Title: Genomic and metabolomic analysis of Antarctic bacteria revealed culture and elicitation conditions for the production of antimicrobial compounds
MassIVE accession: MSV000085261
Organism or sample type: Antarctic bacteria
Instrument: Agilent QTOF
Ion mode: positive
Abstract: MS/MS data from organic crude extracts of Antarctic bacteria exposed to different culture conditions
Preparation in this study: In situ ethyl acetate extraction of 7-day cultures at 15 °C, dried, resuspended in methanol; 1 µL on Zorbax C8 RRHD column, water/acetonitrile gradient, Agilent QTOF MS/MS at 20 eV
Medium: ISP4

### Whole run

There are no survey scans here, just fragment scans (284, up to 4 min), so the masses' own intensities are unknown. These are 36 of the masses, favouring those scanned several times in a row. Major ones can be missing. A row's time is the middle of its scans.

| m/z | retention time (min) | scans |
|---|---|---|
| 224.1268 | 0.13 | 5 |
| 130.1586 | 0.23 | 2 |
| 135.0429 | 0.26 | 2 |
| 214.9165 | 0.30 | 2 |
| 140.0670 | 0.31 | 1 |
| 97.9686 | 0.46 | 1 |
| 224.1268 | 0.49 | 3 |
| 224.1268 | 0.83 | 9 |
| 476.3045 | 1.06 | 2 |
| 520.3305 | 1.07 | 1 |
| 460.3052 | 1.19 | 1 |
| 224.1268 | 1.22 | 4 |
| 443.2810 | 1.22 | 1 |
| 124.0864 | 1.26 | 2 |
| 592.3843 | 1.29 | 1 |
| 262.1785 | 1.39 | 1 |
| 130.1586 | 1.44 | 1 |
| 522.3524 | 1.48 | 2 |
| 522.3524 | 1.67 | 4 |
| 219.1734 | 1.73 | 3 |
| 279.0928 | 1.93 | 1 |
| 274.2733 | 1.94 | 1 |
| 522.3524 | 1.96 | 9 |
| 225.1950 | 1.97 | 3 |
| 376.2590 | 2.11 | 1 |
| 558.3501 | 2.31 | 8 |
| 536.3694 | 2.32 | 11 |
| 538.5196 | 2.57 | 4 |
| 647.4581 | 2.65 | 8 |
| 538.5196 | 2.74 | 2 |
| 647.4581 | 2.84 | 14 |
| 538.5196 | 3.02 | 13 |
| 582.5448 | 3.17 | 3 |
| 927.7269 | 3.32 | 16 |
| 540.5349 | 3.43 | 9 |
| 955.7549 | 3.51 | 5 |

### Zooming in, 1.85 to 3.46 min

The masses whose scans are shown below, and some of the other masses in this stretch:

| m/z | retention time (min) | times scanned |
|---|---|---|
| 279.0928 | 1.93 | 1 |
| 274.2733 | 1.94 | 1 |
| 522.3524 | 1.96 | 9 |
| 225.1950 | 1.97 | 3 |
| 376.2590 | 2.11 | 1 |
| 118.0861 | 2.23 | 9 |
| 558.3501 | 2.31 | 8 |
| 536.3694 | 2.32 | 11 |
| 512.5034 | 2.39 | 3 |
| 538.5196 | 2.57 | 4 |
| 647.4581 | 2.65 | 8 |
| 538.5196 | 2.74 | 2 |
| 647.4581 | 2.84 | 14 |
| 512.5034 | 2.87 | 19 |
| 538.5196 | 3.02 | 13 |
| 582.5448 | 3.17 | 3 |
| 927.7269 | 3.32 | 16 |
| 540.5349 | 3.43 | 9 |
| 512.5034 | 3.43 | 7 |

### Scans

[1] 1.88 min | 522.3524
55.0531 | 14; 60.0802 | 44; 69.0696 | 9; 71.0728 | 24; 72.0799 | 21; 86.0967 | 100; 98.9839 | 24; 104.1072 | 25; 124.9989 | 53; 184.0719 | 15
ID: Level 3: C26H53NO7P | [M]+ | LPC 18:1 or isomer.
Fragment ions: 184.0719 = C5H15NO4P+; 124.9989 = C2H6O4P+; 104.1072 = C5H14NO+; 98.9839 = H4O4P+; 86.0967 = C5H12N+; 69.0696 = C5H9+; 60.0802 = C3H10N+; 55.0531 = C4H7+

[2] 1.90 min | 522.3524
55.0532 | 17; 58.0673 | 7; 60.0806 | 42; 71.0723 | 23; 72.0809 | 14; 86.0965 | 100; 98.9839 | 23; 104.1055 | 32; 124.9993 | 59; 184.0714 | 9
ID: Composition C26H53NO7P+; not identified further. Class: Glycerophospholipids.
Fragment ions: 184.0714 = C5H15NO4P+; 124.9993 = C2H6O4P+; 104.1055 = C5H14NO+; 98.9839 = H4O4P+; 86.0965 = C5H12N+; 72.0809 = C4H10N+; 60.0806 = C3H10N+; 55.0532 = C4H7+

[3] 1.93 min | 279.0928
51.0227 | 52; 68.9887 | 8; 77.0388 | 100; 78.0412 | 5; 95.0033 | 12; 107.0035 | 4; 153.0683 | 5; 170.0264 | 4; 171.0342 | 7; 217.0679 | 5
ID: Composition C18H16OP+; not identified further.

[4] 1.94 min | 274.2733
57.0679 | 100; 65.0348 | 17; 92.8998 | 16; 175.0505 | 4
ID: Best ion formula, uncertain: C16H36NO2+. A better scan would help confirm this. Much of the strong signal is not assigned to this ion.

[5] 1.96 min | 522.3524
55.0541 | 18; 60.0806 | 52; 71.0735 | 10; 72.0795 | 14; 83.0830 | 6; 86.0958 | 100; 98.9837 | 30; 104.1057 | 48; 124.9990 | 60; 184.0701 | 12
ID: C26H53NO7P, [M]+: LPC 18:1 or an isomer (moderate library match).
Fragment ions: 124.9990 = C2H6O4P+; 104.1057 = C5H14NO+; 98.9837 = H4O4P+; 86.0958 = C5H12N+; 60.0806 = C3H10N+; 55.0541 = C4H7+

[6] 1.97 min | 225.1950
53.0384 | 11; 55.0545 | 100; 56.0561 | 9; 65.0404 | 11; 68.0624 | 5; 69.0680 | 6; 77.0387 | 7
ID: Likely formula C13H24N2O ([M+H]+, ion C13H25N2O+).
Ranked candidates for C13H24N2O [M+H]+: 0.15 Dicyclohexylurea, O=C(NC1CCCCC1)NC1CCCCC1; 0.85 something else
Fragment ions: 77.0387 = C6H5+; 69.0680 = C5H9+; 55.0545 = C4H7+; 53.0384 = C4H5+

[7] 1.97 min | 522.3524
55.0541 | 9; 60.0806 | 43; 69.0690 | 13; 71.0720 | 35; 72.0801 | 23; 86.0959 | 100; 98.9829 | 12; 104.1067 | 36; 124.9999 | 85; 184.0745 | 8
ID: Composition C26H53NO7P+; not identified further.
Fragment ions: 124.9999 = C2H6O4P+; 104.1067 = C5H14NO+; 98.9829 = H4O4P+; 86.0959 = C5H12N+; 72.0801 = C4H10N+; 69.0690 = C5H9+; 60.0806 = C3H10N+; 55.0541 = C4H7+

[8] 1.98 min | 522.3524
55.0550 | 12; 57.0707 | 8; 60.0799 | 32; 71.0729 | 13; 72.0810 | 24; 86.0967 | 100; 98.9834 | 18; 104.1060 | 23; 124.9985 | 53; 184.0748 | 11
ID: Level 3: C26H53NO7P | [M]+ | LPC 18:1 or isomer.
Fragment ions: 184.0748 = C12H10NO+; 124.9985 = C2H6O4P+; 104.1060 = C5H14NO+; 98.9834 = H4O4P+; 86.0967 = C5H12N+; 60.0799 = C3H10N+; 57.0707 = C4H9+; 55.0550 = C4H7+

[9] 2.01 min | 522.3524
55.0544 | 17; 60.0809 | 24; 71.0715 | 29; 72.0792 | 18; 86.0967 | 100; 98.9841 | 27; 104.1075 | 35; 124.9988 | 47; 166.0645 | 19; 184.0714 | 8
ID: Composition C26H53NO7P+; not identified further. Class: Glycerophospholipids.
Fragment ions: 184.0714 = C5H15NO4P+; 166.0645 = C12H8N+; 124.9988 = C2H6O4P+; 104.1075 = C5H14NO+; 98.9841 = H4O4P+; 86.0967 = C5H12N+; 72.0792 = C4H10N+; 60.0809 = C3H10N+; 55.0544 = C4H7+

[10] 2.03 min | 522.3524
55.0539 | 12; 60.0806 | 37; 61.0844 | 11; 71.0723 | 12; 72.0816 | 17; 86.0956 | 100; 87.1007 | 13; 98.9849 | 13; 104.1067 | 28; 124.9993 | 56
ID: Composition C26H53NO7P+; not identified further.
Fragment ions: 124.9993 = C2H6O4P+; 104.1067 = C5H14NO+; 98.9849 = H4O4P+; 86.0956 = C5H12N+; 72.0816 = C4H10N+; 60.0806 = C3H10N+; 55.0539 = C4H7+

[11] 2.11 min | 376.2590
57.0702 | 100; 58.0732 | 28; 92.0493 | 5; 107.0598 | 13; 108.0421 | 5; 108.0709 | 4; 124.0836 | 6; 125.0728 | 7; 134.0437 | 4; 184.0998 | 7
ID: Likely formula C21H33N3O3 ([M+H]+, ion C21H34N3O3+).
Ranked candidates for C21H33N3O3 [M+H]+: 0.49 CC(C)(C)C(=O)Nc1cc(NC(=O)C(C)(C)C)cc(NC(=O)C(C)(C)C)c1; 0.05 CCC(=O)Nc1cc(NC(=O)CC(C)(C)C)cc(NC(=O)CC(C)(C)C)c1; 0.03 CC(C)(C)C(=O)Nc1ccc(NC(=O)C(C)(C)C)c(NC(=O)C(C)(C)C)c1; 0.03 CC(C)(C)C(=O)Nc1cccc(NC(=O)C(C)(C)C)c1NC(=O)C(C)(C)C; 0.03 N-[3,5-bis(2-methylbutanoylamino)phenyl]-2-methylbutanamide, CCC(C)C(=O)Nc1cc(NC(=O)C(C)CC)cc(NC(=O)C(C)CC)c1; 0.37 something else
Fragment ions: 107.0598 = C6H7N2+; 92.0493 = C6H6N+; 57.0702 = C4H9+

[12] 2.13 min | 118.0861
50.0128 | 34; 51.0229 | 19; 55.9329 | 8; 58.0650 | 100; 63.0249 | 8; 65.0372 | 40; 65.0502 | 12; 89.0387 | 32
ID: Best ion formula, uncertain: C5H12NO2+.
Fragment ions: 65.0372 = C5H5+; 58.0650 = C3H8N+; 51.0229 = C4H3+

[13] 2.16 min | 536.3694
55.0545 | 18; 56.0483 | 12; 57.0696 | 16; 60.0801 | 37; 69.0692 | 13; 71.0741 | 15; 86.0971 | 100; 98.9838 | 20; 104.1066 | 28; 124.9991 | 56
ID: [M+H]+ of LPC 19:1, C27H54NO7P.
Fragment ions: 124.9991 = C2H6O4P+; 104.1066 = C5H14NO+; 98.9838 = H4O4P+; 86.0971 = C5H12N+; 69.0692 = C5H9+; 60.0801 = C3H10N+; 57.0696 = C4H9+; 56.0483 = C3H6N+; 55.0545 = C4H7+

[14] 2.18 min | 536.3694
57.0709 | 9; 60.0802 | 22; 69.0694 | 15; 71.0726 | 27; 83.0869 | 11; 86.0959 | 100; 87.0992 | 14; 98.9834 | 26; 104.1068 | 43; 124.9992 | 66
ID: [M+H]+ of LPC 19:1, C27H54NO7P.
Fragment ions: 124.9992 = C2H6O4P+; 104.1068 = C5H14NO+; 98.9834 = H4O4P+; 86.0959 = C5H12N+; 83.0869 = C6H11+; 69.0694 = C5H9+; 60.0802 = C3H10N+; 57.0709 = C4H9+

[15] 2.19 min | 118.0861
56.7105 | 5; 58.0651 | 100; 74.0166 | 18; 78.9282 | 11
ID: Composition C5H12NO2+; not identified further.
Fragment ions: 58.0651 = C3H8N+

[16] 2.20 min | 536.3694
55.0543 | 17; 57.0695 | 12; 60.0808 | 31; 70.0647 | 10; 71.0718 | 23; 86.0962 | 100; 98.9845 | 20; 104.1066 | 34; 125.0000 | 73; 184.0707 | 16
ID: [M+H]+ of LPC 19:1, C27H54NO7P.
Fragment ions: 125.0000 = C2H6O4P+; 104.1066 = C5H14NO+; 98.9845 = H4O4P+; 86.0962 = C5H12N+; 70.0647 = C4H8N+; 60.0808 = C3H10N+; 57.0695 = C4H9+; 55.0543 = C4H7+

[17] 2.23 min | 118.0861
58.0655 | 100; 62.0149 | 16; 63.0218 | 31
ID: Composition C5H12NO2+; not identified further.
Fragment ions: 58.0655 = C3H8N+

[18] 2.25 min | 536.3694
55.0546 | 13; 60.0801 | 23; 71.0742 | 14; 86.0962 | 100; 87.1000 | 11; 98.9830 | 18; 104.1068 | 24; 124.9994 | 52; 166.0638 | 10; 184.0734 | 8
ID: [M+H]+ of LPC 19:1, C27H54NO7P.
Fragment ions: 124.9994 = C2H6O4P+; 104.1068 = C5H14NO+; 98.9830 = H4O4P+; 86.0962 = C5H12N+; 60.0801 = C3H10N+; 55.0546 = C4H7+

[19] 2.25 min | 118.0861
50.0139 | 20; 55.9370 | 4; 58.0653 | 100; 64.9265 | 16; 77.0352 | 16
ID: Composition C5H12NO2+; not identified further.
Fragment ions: 58.0653 = C3H8N+

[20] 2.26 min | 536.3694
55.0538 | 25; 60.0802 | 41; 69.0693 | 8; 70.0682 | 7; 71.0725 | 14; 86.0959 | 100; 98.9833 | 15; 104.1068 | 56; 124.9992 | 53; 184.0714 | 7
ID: [M+H]+ of LPC 19:1, C27H54NO7P.
Fragment ions: 184.0714 = C5H15NO4P+; 124.9992 = C2H6O4P+; 104.1068 = C5H14NO+; 98.9833 = H4O4P+; 86.0959 = C5H12N+; 69.0693 = C5H9+; 60.0802 = C3H10N+; 55.0538 = C4H7+

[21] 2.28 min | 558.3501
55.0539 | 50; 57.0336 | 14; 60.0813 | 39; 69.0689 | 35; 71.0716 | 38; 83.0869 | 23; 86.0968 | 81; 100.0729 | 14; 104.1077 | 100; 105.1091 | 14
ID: Comes out with scan 13, and together they fit one molecule, C27H54NO7P, as [M+H]+ there and [M+Na]+ here. A weak lead: LPC 19:1, C27H54NO7P, [M+Na]+.
Fragment ions: 104.1077 = C5H14NO+; 86.0968 = C5H12N+; 83.0869 = C6H11+; 69.0689 = C5H9+; 60.0813 = C3H10N+; 57.0336 = C3H5O+; 55.0539 = C4H7+

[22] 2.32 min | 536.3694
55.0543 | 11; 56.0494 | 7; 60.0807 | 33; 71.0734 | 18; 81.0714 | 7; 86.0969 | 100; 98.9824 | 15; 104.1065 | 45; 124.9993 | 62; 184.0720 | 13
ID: [M+H]+ of LPC 19:1, C27H54NO7P.
Fragment ions: 184.0720 = C5H15NO4P+; 124.9993 = C2H6O4P+; 104.1065 = C5H14NO+; 98.9824 = H4O4P+; 86.0969 = C5H12N+; 60.0807 = C3H10N+; 56.0494 = C3H6N+; 55.0543 = C4H7+

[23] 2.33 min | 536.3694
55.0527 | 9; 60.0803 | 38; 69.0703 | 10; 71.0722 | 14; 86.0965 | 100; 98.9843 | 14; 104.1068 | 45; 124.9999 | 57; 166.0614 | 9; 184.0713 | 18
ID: [M+H]+ of LPC 19:1, C27H54NO7P.
Fragment ions: 184.0713 = C5H15NO4P+; 166.0614 = C5H13NO3P+; 124.9999 = C2H6O4P+; 104.1068 = C5H14NO+; 98.9843 = H4O4P+; 86.0965 = C5H12N+; 69.0703 = C5H9+; 60.0803 = C3H10N+; 55.0527 = C4H7+

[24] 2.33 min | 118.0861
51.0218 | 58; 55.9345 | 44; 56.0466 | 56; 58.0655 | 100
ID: Composition C5H12NO2+; not identified further.
Fragment ions: 58.0655 = C3H8N+; 51.0218 = C4H3+

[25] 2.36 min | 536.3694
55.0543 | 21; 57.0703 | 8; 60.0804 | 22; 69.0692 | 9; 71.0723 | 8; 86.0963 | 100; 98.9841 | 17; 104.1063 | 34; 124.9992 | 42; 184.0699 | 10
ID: [M+H]+ of LPC 19:1, C27H54NO7P.
Fragment ions: 124.9992 = C2H6O4P+; 104.1063 = C5H14NO+; 98.9841 = H4O4P+; 86.0963 = C5H12N+; 69.0692 = C5H9+; 60.0804 = C3H10N+; 57.0703 = C4H9+; 55.0543 = C4H7+

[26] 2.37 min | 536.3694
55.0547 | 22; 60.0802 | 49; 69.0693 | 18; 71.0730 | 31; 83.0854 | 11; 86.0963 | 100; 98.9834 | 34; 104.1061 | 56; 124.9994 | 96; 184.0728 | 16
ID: [M+H]+ of LPC 19:1, C27H54NO7P.
Fragment ions: 184.0728 = C5H15NO4P+; 124.9994 = C2H6O4P+; 104.1061 = C5H14NO+; 98.9834 = H4O4P+; 86.0963 = C5H12N+; 83.0854 = C6H11+; 69.0693 = C5H9+; 60.0802 = C3H10N+; 55.0547 = C4H7+

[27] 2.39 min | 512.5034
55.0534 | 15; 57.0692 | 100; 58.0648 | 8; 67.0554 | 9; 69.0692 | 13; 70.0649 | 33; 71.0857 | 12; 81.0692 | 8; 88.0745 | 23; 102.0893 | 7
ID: Candidate ion formulas, none certain: C32H66NO3+ 0.79. If C32H66NO3+: assigned product ions: 88.0745 C4H10NO+, 81.0692 C6H9+, 71.0857 C5H11+, 70.0649 C4H8N+, 69.0692 C5H9+, 67.0554 C5H7+, 58.0648 C3H8N+, 57.0692 C4H9+, 55.0534 C4H7+.

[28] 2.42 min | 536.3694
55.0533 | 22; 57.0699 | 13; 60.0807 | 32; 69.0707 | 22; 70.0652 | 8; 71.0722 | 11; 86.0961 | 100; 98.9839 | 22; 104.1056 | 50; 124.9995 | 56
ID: [M+H]+ of LPC 19:1, C27H54NO7P.
Fragment ions: 124.9995 = C2H6O4P+; 104.1056 = C5H14NO+; 98.9839 = H4O4P+; 86.0961 = C5H12N+; 70.0652 = C4H8N+; 69.0707 = C5H9+; 60.0807 = C3H10N+; 57.0699 = C4H9+; 55.0533 = C4H7+

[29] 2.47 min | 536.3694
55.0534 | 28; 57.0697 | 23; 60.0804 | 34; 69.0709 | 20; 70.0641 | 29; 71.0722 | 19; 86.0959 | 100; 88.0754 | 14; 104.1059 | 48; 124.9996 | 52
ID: [M+H]+ of LPC 19:1, C27H54NO7P.
Fragment ions: 124.9996 = C2H6O4P+; 104.1059 = C5H14NO+; 88.0754 = C4H10NO+; 86.0959 = C5H12N+; 70.0641 = C4H8N+; 69.0709 = C5H9+; 60.0804 = C3H10N+; 57.0697 = C4H9+; 55.0534 = C4H7+

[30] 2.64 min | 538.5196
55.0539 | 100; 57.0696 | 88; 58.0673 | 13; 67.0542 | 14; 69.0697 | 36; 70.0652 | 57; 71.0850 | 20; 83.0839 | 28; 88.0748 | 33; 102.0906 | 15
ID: Candidate ion formulas, none certain: C34H68NO3+ 0.66. The first would be C34H67NO3 as [M+H]+. If C34H68NO3+: peaks explained: 102.0906 C5H12NO+, 88.0748 C4H10NO+, 83.0839 C6H11+, 71.0850 C5H11+, 70.0652 C4H8N+, 69.0697 C5H9+, 67.0542 C5H7+, 57.0696 C4H9+, 55.0539 C4H7+.

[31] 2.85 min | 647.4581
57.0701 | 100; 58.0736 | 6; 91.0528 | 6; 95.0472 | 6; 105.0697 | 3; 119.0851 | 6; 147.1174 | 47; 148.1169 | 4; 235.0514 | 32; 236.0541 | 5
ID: Tentatively Irgafos 168, CC(C)(C)c1ccc(OP(Oc2ccc(C(C)(C)C)cc2C(C)(C)C)Oc2ccc(C(C)(C)C)cc2C(C)(C)C)c(C(C)(C)C)c1 (C42H63O3P, [M+H]+). Class: Benzene and substituted derivatives.
Ranked candidates for C42H63O3P [M+H]+: 0.54 Irgafos 168, CC(C)(C)c1ccc(OP(Oc2ccc(C(C)(C)C)cc2C(C)(C)C)Oc2ccc(C(C)(C)C)cc2C(C)(C)C)c(C(C)(C)C)c1; 0.46 something else
Fragment ions: 147.1174 = C11H15+; 119.0851 = C9H11+; 91.0528 = C7H7+; 57.0701 = C4H9+

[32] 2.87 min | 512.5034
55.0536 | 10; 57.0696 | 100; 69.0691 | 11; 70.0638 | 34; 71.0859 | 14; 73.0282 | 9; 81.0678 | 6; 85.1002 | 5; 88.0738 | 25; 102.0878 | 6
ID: Candidate ion formulas, none certain: C32H66NO3+ 0.75. If C32H66NO3+: assigned ions: 88.0738 C4H10NO+, 85.1002 C6H13+, 73.0282 C3H5O2+, 71.0859 C5H11+, 70.0638 C4H8N+, 69.0691 C5H9+, 57.0696 C4H9+, 55.0536 C4H7+.

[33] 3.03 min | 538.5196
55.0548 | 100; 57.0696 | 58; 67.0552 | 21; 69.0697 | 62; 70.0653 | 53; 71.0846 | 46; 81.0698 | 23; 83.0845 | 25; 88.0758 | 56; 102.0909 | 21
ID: Candidate ion formulas, none certain: C34H68NO3+ 0.68. The first would be C34H67NO3 as [M+H]+. If C34H68NO3+: peaks explained: 102.0909 C5H12NO+, 88.0758 C4H10NO+, 83.0845 C6H11+, 81.0698 C6H9+, 71.0846 C5H11+, 70.0653 C4H8N+, 69.0697 C5H9+, 67.0552 C5H7+, 57.0696 C4H9+, 55.0548 C4H7+.

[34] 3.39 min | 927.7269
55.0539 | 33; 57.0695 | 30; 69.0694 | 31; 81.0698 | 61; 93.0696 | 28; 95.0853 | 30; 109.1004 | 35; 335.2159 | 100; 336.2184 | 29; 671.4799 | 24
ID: Best ion formula, uncertain: C55H100NaO9+.
Fragment ions: 671.4799 = C39H68NaO7+; 335.2159 = C18H32NaO4+; 109.1004 = C8H13+; 95.0853 = C7H11+; 93.0696 = C7H9+; 81.0698 = C6H9+; 69.0694 = C5H9+; 57.0695 = C4H9+; 55.0539 = C4H7+

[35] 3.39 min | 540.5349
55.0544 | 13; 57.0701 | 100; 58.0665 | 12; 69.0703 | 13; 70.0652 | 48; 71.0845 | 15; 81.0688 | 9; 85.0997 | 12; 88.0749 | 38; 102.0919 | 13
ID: Candidate ion formulas, none certain: C34H70NO3+ 0.73. The first would be C34H69NO3 as [M+H]+. If C34H70NO3+: assigned product ions: 102.0919 C5H12NO+, 88.0749 C4H10NO+, 85.0997 C6H13+, 81.0688 C6H9+, 71.0845 C5H11+, 70.0652 C4H8N+, 69.0703 C5H9+, 58.0665 C3H8N+, 57.0701 C4H9+, 55.0544 C4H7+.

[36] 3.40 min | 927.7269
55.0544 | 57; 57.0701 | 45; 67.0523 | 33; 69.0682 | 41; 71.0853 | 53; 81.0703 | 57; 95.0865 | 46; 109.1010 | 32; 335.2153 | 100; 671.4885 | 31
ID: Best ion formula, uncertain: C55H100NaO9+.
Fragment ions: 671.4885 = C39H68NaO7+; 335.2153 = C18H32NaO4+; 109.1010 = C8H13+; 95.0865 = C7H11+; 81.0703 = C6H9+; 71.0853 = C5H11+; 69.0682 = C5H9+; 57.0701 = C4H9+; 55.0544 = C4H7+

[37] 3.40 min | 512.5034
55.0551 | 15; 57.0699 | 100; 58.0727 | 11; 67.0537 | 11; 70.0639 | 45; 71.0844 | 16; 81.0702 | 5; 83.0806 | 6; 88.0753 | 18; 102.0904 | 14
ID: Candidate ion formulas, none certain: C32H66NO3+ 0.75. If C32H66NO3+: fragments: 102.0904 C5H12NO+, 88.0753 C4H10NO+, 81.0702 C6H9+, 71.0844 C5H11+, 70.0639 C4H8N+, 67.0537 C5H7+, 57.0699 C4H9+, 55.0551 C4H7+.

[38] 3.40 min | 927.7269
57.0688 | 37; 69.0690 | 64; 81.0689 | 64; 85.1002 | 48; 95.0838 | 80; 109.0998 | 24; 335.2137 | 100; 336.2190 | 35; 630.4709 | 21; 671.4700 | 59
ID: Best ion formula, uncertain: C55H100NaO9+.
Fragment ions: 85.1002 = C6H13+; 81.0689 = C6H9+; 69.0690 = C5H9+; 57.0688 = C4H9+

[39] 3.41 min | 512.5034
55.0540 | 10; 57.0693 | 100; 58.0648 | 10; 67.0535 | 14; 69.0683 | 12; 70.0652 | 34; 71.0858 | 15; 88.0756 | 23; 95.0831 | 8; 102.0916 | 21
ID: Candidate ion formulas, none certain: C32H66NO3+ 0.79. If C32H66NO3+: peaks explained: 102.0916 C5H12NO+, 88.0756 C4H10NO+, 71.0858 C5H11+, 70.0652 C4H8N+, 69.0683 C5H9+, 67.0535 C5H7+, 58.0648 C3H8N+, 57.0693 C4H9+, 55.0540 C4H7+.

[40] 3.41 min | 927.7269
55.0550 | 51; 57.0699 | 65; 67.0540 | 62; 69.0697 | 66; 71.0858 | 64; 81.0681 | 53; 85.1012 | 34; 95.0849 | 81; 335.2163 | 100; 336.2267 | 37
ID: Best ion formula, uncertain: C55H100NaO9+.
Fragment ions: 335.2163 = C18H32NaO4+; 95.0849 = C7H11+; 85.1012 = C6H13+; 71.0858 = C5H11+; 69.0697 = C5H9+; 67.0540 = C5H7+; 57.0699 = C4H9+; 55.0550 = C4H7+

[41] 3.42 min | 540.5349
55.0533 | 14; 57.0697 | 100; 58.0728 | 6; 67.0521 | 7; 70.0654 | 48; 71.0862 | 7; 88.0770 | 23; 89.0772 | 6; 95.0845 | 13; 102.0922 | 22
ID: Candidate ion formulas, none certain: C34H70NO3+ 0.76. The first would be C34H69NO3 as [M+H]+. If C34H70NO3+: assigned product ions: 102.0922 C5H12NO+, 95.0845 C7H11+, 88.0770 C4H10NO+, 71.0862 C5H11+, 70.0654 C4H8N+, 57.0697 C4H9+, 55.0533 C4H7+.

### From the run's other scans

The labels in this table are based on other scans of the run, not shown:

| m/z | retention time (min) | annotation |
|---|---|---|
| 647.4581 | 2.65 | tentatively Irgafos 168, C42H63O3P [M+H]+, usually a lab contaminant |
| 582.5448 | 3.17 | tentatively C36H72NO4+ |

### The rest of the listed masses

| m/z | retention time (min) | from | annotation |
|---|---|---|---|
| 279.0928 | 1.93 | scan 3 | probably C18H16OP+ |
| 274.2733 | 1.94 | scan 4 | tentatively C16H36NO2+ (the spectrum may be mixed) |
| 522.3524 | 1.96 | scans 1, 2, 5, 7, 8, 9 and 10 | tentatively LPC 18:1 or an isomer, C26H53NO7P [M]+ |
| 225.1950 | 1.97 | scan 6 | probably C13H24N2O [M+H]+ |
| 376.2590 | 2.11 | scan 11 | probably C21H33N3O3 [M+H]+ |
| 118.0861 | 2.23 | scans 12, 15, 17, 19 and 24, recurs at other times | tentatively C5H12NO2+ (perhaps background, or a peak's tail) |
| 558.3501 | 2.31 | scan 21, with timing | probably [M+Na]+ of the molecule that gives 536.3694 (LPC 19:1) |
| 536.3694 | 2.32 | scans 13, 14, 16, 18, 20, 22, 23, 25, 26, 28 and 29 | LPC 19:1, C27H54NO7P [M+H]+ |
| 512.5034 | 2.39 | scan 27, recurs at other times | not assigned (perhaps background, or a peak's tail) |
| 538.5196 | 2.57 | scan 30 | not assigned |
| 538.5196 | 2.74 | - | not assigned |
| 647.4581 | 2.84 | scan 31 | tentatively Irgafos 168, C42H63O3P [M+H]+, usually a lab contaminant |
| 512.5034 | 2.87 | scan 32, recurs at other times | not assigned (perhaps background, or a peak's tail) |
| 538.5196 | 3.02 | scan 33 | not assigned |
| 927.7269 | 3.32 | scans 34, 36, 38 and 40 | tentatively C55H100NaO9+ |
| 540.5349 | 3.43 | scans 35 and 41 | not assigned |
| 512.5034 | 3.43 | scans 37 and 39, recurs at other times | not assigned (perhaps background, or a peak's tail) |

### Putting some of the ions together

- At 2.32 min, 2 masses probably come from one molecule, LPC 19:1 (C27H54NO7P): 536.3694 [M+H]+ and 558.3501 [M+Na]+.